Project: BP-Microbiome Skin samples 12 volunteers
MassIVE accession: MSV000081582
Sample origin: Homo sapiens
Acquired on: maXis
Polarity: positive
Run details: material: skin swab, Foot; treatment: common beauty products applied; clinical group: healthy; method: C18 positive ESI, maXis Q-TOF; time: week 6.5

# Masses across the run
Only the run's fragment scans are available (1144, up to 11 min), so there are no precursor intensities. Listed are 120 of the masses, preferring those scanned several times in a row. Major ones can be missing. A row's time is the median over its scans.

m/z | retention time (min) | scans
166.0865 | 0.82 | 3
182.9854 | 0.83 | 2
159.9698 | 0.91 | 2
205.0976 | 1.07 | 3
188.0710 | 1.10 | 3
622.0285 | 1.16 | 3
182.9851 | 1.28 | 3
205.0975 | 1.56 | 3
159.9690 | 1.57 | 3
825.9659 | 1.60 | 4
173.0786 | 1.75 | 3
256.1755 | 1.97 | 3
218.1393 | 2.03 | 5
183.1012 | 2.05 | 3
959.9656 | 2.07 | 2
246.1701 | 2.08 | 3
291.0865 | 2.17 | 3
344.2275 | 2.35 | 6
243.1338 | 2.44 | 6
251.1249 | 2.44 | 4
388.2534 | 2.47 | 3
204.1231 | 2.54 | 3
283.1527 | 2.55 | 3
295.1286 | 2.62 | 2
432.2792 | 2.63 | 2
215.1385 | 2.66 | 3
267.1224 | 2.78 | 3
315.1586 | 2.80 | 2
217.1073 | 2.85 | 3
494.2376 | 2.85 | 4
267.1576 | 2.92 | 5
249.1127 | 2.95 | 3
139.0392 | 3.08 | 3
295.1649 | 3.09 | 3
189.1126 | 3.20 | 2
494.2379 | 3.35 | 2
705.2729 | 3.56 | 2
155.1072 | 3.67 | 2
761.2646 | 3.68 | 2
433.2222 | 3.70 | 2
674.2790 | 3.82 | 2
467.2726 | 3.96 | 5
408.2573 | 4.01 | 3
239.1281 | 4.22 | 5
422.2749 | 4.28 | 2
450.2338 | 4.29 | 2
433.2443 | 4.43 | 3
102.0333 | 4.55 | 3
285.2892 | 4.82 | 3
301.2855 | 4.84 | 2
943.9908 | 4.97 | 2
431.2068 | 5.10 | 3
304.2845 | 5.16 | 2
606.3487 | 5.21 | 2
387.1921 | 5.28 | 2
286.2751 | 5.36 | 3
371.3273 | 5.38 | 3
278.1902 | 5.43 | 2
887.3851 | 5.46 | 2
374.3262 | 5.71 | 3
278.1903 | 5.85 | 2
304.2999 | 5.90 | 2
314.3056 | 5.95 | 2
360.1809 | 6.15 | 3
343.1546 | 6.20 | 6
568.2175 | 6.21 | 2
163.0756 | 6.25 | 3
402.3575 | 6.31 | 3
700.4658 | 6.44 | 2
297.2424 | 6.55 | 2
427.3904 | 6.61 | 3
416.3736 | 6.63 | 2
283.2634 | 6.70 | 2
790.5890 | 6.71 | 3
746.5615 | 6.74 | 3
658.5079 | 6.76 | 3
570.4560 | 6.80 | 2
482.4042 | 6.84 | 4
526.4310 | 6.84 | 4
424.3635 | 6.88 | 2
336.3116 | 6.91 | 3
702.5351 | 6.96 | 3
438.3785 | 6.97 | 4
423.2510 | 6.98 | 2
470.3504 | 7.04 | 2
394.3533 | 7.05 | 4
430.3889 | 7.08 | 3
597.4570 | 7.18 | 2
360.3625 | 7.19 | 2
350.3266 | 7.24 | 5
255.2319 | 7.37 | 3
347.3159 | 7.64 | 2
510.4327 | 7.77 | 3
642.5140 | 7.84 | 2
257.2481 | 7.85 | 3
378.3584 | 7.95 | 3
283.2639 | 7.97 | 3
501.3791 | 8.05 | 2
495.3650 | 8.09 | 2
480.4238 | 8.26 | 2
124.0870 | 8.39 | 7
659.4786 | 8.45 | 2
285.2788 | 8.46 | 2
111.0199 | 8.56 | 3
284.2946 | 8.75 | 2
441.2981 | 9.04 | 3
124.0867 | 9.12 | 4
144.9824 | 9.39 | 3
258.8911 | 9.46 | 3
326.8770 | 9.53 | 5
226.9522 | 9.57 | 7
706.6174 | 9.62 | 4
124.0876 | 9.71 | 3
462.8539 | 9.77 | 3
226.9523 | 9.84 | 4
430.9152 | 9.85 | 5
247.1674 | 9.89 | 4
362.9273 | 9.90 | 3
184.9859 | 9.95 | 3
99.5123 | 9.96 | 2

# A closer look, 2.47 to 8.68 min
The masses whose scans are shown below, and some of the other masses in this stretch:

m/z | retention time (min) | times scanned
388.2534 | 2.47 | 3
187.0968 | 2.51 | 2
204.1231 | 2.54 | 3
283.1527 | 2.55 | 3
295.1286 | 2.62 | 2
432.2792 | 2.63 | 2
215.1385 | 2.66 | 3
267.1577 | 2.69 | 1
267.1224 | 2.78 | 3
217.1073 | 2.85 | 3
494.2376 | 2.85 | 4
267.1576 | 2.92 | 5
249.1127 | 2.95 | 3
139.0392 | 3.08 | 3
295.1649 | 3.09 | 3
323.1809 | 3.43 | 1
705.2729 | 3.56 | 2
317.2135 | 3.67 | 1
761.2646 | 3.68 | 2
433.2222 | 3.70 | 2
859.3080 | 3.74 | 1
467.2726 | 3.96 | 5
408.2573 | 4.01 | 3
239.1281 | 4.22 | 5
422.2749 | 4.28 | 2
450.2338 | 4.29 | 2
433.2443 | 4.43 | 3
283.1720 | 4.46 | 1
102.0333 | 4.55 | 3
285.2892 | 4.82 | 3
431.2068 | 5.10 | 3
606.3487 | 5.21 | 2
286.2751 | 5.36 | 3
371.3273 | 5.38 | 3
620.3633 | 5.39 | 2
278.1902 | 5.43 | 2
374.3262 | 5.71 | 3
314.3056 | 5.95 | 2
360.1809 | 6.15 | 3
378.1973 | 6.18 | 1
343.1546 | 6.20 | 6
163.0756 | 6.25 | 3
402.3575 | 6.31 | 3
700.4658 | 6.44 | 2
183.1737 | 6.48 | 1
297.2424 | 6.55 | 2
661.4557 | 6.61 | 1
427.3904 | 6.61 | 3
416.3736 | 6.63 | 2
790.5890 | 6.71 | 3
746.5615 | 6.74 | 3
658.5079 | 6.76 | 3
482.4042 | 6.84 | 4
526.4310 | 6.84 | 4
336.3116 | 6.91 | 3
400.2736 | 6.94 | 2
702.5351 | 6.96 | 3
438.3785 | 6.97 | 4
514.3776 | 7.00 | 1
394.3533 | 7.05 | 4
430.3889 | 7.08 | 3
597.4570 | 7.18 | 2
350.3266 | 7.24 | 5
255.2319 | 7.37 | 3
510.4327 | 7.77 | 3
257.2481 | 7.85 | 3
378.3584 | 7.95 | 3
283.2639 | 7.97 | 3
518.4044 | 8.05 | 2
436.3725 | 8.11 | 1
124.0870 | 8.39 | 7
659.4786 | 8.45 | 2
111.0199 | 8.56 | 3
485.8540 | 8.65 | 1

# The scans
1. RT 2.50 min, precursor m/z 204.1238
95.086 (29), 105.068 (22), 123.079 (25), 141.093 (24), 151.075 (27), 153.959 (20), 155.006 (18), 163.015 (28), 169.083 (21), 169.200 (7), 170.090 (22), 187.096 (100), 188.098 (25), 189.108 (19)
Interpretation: The ion is C9H18NO4+. A better scan would help confirm this.

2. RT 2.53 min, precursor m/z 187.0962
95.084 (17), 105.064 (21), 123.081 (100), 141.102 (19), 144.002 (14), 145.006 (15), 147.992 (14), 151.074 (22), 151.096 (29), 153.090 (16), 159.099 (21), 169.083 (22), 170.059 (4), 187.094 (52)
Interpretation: Ion C9H15O4+, likely [M+H]+ of C9H14O4; structure open.

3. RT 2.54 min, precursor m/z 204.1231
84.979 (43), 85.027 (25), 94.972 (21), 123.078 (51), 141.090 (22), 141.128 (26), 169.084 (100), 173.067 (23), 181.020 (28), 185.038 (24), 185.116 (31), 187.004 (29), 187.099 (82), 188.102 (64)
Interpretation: Appears at about the same time as scan 2, and the two masses fit one molecule, C9H14O4, as [M+H]+ there and [M+NH4]+ here. So this ion is probably C9H18NO4+.

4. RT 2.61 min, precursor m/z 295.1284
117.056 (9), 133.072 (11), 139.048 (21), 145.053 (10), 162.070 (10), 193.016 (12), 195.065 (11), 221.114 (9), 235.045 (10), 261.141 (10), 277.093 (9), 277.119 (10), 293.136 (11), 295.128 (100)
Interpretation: Tentative composition C14H19N2O5+. Another ion of the same compound would help confirm this.

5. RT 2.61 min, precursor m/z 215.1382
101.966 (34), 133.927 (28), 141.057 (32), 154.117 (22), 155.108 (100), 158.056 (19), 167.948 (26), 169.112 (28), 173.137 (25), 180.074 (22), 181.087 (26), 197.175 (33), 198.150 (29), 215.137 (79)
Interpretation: The ion is C10H19N2O3+. A better scan would help confirm this. Much of the strong signal is not assigned to this ion.

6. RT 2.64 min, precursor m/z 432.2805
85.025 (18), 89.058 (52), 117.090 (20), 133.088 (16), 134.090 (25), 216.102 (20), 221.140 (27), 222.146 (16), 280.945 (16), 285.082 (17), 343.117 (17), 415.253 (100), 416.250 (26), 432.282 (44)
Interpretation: Tentative composition C18H42NO10+. Another ion of the same compound would help confirm this.
Annotated peaks: m/z 89.058 C4H9O2+ | m/z 117.090 C6H13O2+ | m/z 216.102 C13H14NO2+ | m/z 221.140 C10H21O5+ | m/z 415.253 C18H39O10+ (NH3 lost) | m/z 416.250 C17H38NO10+ (CH4 lost) | m/z 432.282 C18H42NO10+ (precursor)

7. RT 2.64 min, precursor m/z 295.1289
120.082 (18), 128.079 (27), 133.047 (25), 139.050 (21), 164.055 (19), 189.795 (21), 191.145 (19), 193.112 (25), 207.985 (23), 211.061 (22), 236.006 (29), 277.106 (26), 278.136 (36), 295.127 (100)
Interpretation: Tentative composition C14H19N2O5+. Another ion of the same compound would help confirm this.

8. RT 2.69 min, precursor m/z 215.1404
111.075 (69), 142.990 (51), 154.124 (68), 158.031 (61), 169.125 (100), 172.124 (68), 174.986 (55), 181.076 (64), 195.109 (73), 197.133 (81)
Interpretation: Tentative composition C10H19N2O3+. A better scan would help confirm this. Much of the strong signal is not assigned to this ion.

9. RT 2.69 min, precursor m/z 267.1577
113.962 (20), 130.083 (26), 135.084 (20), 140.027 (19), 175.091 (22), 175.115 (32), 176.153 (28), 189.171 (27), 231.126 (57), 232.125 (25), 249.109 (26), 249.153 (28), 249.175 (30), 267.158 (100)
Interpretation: Tentative composition C15H23O4+. A better scan would help confirm this. Much of the strong signal is not assigned to this ion.

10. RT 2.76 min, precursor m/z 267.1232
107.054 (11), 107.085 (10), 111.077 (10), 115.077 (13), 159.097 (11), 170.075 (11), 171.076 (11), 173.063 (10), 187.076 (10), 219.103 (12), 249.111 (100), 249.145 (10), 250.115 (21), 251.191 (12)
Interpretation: Ion C14H19O5+, likely [M+H]+ of C14H18O5; structure open.
Annotated peaks: m/z 107.085 C8H11+ (C6H8O5 lost) | m/z 187.076 C12H11O2+ | m/z 219.103 C13H15O3+ (CH4O2 lost) | m/z 249.111 C14H17O4+ (H2O lost)

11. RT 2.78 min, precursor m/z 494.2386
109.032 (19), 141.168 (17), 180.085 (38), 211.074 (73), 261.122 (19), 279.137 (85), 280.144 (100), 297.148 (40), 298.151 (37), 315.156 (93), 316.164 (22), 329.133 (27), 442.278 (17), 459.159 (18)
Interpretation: Tentative composition C25H36NO9+.
Annotated peaks: m/z 180.085 C6H14NO5+ | m/z 211.074 C14H11O2+ | m/z 297.148 C19H21O3+ (C6H15NO6 lost) | m/z 298.151 C11H24NO8+ (C14H12O lost) | m/z 315.156 C19H23O4+ (C6H13NO5 lost)

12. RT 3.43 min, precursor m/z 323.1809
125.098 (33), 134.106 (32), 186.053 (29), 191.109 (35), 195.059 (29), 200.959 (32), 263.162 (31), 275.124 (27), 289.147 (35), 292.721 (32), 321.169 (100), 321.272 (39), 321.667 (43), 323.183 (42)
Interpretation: Tentative composition C16H28NaO5+. Another ion of the same compound would help confirm this. Much of the strong signal is not assigned to this ion.

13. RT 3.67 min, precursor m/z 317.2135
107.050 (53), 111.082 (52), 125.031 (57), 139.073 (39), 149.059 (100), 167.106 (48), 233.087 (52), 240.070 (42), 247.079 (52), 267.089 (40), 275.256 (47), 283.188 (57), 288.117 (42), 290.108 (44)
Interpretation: Fragments with one fitting formula: 111.082 C7H11O+, 107.050 C7H7O+.

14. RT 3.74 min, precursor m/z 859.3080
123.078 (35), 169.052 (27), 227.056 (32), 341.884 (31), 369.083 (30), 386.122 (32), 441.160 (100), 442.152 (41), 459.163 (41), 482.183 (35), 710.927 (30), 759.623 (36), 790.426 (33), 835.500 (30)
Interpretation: Tentative composition C44H52NaO16+. Another ion of the same compound would help confirm this.
Annotated peaks: m/z 123.078 C6H12NaO+ | m/z 227.056 C10H11O6+ | m/z 369.083 C16H17O10+

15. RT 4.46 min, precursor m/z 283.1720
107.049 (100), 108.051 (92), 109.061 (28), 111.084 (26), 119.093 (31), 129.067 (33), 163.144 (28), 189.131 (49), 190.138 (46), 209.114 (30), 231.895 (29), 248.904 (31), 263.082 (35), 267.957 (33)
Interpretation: Tentative composition C19H23O2+. A better scan would help confirm this. Much of the strong signal is not assigned to this ion.

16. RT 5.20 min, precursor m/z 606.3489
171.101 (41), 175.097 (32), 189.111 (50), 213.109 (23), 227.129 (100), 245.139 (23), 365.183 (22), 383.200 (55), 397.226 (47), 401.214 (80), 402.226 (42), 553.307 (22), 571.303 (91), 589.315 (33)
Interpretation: The ion is C29H52NO12+. Likely class: Glycerolipids.
Annotated peaks: m/z 171.101 C9H15O3+ | m/z 175.097 C8H15O4+ | m/z 189.111 C9H17O4+ | m/z 227.129 C12H19O4+ | m/z 245.139 C12H21O5+ | m/z 365.183 C16H29O9+ | m/z 401.214 C20H33O8+

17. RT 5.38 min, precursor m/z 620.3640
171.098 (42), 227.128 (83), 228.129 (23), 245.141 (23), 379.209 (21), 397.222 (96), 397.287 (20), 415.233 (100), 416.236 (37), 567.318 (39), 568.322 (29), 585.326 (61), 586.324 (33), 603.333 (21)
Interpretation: The ion is C30H54NO12+.
Annotated peaks: m/z 227.128 C12H19O4+ | m/z 397.222 C21H33O7+ | m/z 415.233 C21H35O8+ | m/z 567.318 C30H47O10+ (2 H2O + NH3 lost) | m/z 585.326 C30H49O11+ (H2O + NH3 lost) | m/z 586.324 C29H48NO11+ | m/z 603.333 C30H51O12+ (NH3 lost)

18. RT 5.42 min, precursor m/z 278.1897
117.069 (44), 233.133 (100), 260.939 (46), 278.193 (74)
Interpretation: The ion is C20H24N+.
Annotated peaks: m/z 117.069 C9H9+ (C11H15N lost) | m/z 233.133 C18H17+ (C2H7N lost) | m/z 278.193 C20H24N+ (precursor)

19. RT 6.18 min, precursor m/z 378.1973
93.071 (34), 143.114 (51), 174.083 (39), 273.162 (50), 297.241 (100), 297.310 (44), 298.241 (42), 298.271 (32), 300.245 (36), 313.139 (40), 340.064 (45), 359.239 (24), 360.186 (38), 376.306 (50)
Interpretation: Precursor loses H2O to 360.186, SO3 to 298.241. Fragments with one fitting formula: 93.071 C7H9+.

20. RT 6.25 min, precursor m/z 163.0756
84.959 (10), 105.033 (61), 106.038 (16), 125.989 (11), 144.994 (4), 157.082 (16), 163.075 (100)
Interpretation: The ion is C10H11O2+. May be an in-source fragment.
Annotated peaks: m/z 105.033 C7H5O+ (C3H6O lost) | m/z 163.075 C10H11O2+ (precursor)

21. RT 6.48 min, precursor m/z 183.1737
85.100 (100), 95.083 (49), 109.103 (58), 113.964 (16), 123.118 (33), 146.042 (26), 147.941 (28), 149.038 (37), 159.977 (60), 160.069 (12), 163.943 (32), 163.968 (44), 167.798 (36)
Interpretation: Tentative composition C12H23O+. Another ion of the same compound would help confirm this. Much of the strong signal is not assigned to this ion.

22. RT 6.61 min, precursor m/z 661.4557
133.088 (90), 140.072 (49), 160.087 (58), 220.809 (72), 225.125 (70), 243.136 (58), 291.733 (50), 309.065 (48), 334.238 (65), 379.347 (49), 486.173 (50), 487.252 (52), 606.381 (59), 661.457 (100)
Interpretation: Tentative composition C35H65O11+. Another ion of the same compound would help confirm this. Much of the strong signal is not assigned to this ion.

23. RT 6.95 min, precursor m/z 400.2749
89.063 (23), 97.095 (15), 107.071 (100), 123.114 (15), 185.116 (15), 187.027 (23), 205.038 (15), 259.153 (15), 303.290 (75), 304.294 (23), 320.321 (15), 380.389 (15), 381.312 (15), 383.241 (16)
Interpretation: Tentative composition C18H42NO6S+. A better scan would help confirm this.

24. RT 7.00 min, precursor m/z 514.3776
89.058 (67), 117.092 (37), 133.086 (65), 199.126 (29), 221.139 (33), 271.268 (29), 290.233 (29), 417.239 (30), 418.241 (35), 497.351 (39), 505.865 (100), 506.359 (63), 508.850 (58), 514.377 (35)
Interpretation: Precursor loses NH3 to 497.351. Fragments with one fitting formula: 117.092 C6H13O2+.

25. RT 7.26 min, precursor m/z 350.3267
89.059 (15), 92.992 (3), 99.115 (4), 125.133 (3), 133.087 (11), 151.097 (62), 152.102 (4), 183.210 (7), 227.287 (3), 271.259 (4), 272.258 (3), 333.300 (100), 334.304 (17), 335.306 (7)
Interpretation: Ion C19H44NO4+, likely [M+NH4]+ of C19H40O4; structure open. Likely class: Organooxygen compounds.
Annotated peaks: m/z 99.115 C7H15+ | m/z 151.097 C6H15O4+ (C13H29N lost) | m/z 183.210 C13H27+ | m/z 333.300 C19H41O4+ (NH3 lost)
Ranked candidates for C19H40O4 [M+NH4]+: 50% 2-[2-(2-tridecoxyethoxy)ethoxy]ethanol, CCCCCCCCCCCCCOCCOCCOCCO | 50% something else

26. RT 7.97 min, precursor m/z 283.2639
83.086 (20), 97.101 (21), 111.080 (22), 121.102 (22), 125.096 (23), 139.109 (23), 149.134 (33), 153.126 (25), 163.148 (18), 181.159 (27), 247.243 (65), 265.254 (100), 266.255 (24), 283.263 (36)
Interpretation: Ion C18H35O2+, likely [M+H]+ of C18H34O2; structure open.
Annotated peaks: m/z 83.086 C6H11+ | m/z 97.101 C7H13+ (C11H22O2 lost) | m/z 111.080 C7H11O+ (C11H24O lost) | m/z 121.102 C9H13+ | m/z 125.096 C8H13O+ (C10H22O lost) | m/z 153.126 C10H17O+ (C8H18O lost) | m/z 181.159 C12H21O+ (C6H14O lost) | m/z 247.243 C18H31+ (2 H2O lost) | m/z 265.254 C18H33O+ (H2O lost) | m/z 283.263 C18H35O2+ (precursor)

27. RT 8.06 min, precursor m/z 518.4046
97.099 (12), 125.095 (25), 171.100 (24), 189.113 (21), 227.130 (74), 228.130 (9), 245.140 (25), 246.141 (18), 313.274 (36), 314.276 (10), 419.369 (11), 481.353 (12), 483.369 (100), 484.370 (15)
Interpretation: The ion is C28H56NO7+. Likely class: Glycerolipids.
Annotated peaks: m/z 125.095 C8H13O+ | m/z 171.100 C9H15O3+ | m/z 189.113 C9H17O4+ | m/z 313.274 C19H37O3+ | m/z 419.369 C24H51O5+ (C4H5NO2 lost) | m/z 483.369 C28H51O6+ (H2O + NH3 lost)

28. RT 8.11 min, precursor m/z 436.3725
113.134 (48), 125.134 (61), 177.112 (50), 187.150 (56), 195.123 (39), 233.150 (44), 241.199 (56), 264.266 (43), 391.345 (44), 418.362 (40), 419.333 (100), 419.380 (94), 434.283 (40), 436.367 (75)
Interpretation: Precursor loses H2O to 418.362. Fragments with one fitting formula: 125.134 C9H17+.

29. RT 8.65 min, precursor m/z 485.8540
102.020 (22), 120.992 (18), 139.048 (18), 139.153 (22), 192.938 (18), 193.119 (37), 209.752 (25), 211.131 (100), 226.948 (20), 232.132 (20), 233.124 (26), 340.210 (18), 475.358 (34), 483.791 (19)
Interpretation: Fragments with one fitting formula: 102.020 C3H4NO3+.

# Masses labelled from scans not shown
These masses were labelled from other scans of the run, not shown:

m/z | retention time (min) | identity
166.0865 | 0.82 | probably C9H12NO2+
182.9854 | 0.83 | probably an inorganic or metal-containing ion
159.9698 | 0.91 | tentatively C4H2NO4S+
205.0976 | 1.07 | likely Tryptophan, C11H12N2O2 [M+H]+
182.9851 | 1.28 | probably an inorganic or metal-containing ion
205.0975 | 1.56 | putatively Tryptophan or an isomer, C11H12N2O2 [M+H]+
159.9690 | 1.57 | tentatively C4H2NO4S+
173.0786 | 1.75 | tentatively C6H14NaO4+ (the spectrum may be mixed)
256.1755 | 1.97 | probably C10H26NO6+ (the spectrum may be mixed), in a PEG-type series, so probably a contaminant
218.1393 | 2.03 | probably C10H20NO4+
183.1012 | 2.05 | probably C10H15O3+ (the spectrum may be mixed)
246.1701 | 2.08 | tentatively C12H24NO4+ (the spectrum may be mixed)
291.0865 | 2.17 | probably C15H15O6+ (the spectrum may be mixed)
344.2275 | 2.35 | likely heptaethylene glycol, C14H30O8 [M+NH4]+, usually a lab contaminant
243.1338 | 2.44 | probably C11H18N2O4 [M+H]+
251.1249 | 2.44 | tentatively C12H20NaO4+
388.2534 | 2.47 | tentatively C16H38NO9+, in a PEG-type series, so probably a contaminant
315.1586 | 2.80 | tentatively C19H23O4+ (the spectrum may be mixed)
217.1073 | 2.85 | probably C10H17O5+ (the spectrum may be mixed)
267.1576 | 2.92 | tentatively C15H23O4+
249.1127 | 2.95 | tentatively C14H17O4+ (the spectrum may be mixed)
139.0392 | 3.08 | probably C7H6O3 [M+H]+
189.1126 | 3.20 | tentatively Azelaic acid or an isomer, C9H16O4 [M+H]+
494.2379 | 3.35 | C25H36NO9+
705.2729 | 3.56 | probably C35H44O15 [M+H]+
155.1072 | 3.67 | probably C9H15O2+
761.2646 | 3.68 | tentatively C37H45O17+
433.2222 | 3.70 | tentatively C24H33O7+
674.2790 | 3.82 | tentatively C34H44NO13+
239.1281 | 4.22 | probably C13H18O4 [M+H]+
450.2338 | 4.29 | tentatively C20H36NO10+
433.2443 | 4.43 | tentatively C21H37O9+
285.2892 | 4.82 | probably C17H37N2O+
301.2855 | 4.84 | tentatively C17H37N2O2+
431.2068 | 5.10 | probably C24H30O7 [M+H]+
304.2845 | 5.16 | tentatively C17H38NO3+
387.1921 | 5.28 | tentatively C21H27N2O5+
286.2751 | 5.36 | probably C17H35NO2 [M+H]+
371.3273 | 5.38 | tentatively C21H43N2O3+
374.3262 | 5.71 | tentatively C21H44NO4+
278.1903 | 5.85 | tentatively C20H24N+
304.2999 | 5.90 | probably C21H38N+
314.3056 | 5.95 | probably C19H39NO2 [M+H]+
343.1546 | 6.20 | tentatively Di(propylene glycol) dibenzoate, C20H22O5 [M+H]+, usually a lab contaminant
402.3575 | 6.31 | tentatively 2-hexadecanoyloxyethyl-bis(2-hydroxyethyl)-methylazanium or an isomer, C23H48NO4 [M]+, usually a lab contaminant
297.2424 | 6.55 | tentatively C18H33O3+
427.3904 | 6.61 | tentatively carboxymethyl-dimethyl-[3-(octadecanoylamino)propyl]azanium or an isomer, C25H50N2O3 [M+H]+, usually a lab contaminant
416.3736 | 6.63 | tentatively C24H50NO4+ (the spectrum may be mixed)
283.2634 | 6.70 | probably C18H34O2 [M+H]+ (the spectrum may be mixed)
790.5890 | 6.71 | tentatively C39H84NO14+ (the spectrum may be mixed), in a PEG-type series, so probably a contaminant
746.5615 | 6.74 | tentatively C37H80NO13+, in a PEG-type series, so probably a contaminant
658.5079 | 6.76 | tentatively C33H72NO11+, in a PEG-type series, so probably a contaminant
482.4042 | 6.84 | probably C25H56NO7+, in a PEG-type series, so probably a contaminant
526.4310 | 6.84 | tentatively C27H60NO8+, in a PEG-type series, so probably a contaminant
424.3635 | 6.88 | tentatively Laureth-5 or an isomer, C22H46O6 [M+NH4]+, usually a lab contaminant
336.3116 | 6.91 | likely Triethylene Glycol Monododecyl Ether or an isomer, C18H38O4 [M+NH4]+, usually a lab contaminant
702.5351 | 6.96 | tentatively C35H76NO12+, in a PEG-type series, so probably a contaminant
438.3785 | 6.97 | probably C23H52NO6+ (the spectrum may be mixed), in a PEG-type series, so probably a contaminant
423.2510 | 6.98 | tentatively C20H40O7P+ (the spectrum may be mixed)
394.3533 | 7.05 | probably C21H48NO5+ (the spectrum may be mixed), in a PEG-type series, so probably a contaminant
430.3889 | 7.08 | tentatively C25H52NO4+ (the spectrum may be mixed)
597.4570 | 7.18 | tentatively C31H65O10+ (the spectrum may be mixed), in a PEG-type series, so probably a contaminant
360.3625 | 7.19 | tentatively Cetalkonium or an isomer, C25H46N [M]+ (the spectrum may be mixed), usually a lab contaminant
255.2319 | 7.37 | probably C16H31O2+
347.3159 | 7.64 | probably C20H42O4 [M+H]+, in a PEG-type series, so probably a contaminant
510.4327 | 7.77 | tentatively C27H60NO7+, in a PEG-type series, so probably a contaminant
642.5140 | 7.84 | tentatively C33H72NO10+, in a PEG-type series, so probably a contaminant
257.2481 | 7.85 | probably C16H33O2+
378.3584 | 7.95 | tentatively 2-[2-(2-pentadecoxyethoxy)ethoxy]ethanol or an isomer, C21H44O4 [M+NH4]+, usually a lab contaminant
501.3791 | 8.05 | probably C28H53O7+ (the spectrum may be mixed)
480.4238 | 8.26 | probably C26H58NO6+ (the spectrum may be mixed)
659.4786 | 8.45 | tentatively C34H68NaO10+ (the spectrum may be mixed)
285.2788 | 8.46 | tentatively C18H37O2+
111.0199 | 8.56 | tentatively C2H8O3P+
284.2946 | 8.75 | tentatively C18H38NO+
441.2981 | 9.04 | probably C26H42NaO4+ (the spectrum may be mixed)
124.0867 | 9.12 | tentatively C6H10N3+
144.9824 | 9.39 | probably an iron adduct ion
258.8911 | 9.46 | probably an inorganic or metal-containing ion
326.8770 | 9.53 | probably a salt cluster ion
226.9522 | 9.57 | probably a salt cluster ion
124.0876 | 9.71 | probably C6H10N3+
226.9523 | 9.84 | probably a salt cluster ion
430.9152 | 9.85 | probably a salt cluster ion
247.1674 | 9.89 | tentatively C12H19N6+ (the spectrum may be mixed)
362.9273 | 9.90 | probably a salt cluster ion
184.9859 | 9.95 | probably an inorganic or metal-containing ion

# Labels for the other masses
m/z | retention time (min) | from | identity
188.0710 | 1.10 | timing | probably [M+H-NH3]+ of the molecule that gives 205.0976 (likely Tryptophan)
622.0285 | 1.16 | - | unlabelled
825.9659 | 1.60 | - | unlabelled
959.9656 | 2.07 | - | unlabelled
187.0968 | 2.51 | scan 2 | probably C9H14O4 [M+H]+
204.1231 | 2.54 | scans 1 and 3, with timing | probably [M+NH4]+ of the molecule that gives 187.0968 (C9H14O4)
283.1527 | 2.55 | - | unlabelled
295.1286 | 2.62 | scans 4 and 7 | tentatively C14H19N2O5+
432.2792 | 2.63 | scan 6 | tentatively C18H42NO10+, in a PEG-type series, so probably a contaminant
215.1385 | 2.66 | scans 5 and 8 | probably C10H19N2O3+ (the spectrum may be mixed)
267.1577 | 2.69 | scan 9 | tentatively C15H23O4+ (the spectrum may be mixed)
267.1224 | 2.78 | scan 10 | probably C14H18O5 [M+H]+
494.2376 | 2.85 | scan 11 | tentatively C25H36NO9+
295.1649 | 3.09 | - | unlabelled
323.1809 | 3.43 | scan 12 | tentatively C16H28NaO5+ (the spectrum may be mixed)
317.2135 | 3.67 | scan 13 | unlabelled
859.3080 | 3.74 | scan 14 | tentatively C44H52NaO16+
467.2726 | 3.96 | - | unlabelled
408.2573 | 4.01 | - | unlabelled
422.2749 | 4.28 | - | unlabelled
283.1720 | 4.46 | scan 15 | tentatively C19H23O2+ (the spectrum may be mixed)
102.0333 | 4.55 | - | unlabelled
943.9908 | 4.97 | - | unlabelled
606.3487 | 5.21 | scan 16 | C29H52NO12+
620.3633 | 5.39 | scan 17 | C30H54NO12+
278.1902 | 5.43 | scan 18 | C20H24N+
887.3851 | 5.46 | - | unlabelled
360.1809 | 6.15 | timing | probably [M+NH4]+ of the molecule that gives 343.1546 (tentatively Di(propylene glycol) dibenzoate), usually a lab contaminant
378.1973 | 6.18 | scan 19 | unlabelled
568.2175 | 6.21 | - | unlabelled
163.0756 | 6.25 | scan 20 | C10H11O2+
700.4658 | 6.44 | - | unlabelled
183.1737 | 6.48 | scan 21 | tentatively C12H23O+ (the spectrum may be mixed)
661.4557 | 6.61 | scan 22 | tentatively C35H65O11+ (the spectrum may be mixed)
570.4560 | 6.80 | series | probably an ethoxylated polymer, in a series with steps of C2H4O
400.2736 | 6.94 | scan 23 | tentatively C18H42NO6S+
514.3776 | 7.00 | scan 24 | unlabelled
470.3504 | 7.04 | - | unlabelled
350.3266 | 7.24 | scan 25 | probably C19H40O4 [M+NH4]+, in a PEG-type series, so probably a contaminant
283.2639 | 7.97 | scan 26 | probably C18H34O2 [M+H]+
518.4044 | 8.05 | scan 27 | C28H56NO7+
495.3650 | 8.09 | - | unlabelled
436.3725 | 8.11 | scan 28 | unlabelled
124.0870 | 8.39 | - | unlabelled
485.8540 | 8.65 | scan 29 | unlabelled
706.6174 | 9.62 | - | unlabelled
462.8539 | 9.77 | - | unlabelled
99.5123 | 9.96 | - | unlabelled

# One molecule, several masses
- At 1.07 min, 2 masses probably come from one molecule, likely Tryptophan (C11H12N2O2): 205.0976 [M+H]+ and 188.0710 [M+H-NH3]+.
- At 2.51 min, 2 masses probably come from one molecule, C9H14O4: 187.0968 [M+H]+ and 204.1231 [M+NH4]+.
- At 6.20 min, 2 masses probably come from one molecule, tentatively Di(propylene glycol) dibenzoate (C20H22O5), usually a lab contaminant: 343.1546 [M+H]+ and 360.1809 [M+NH4]+.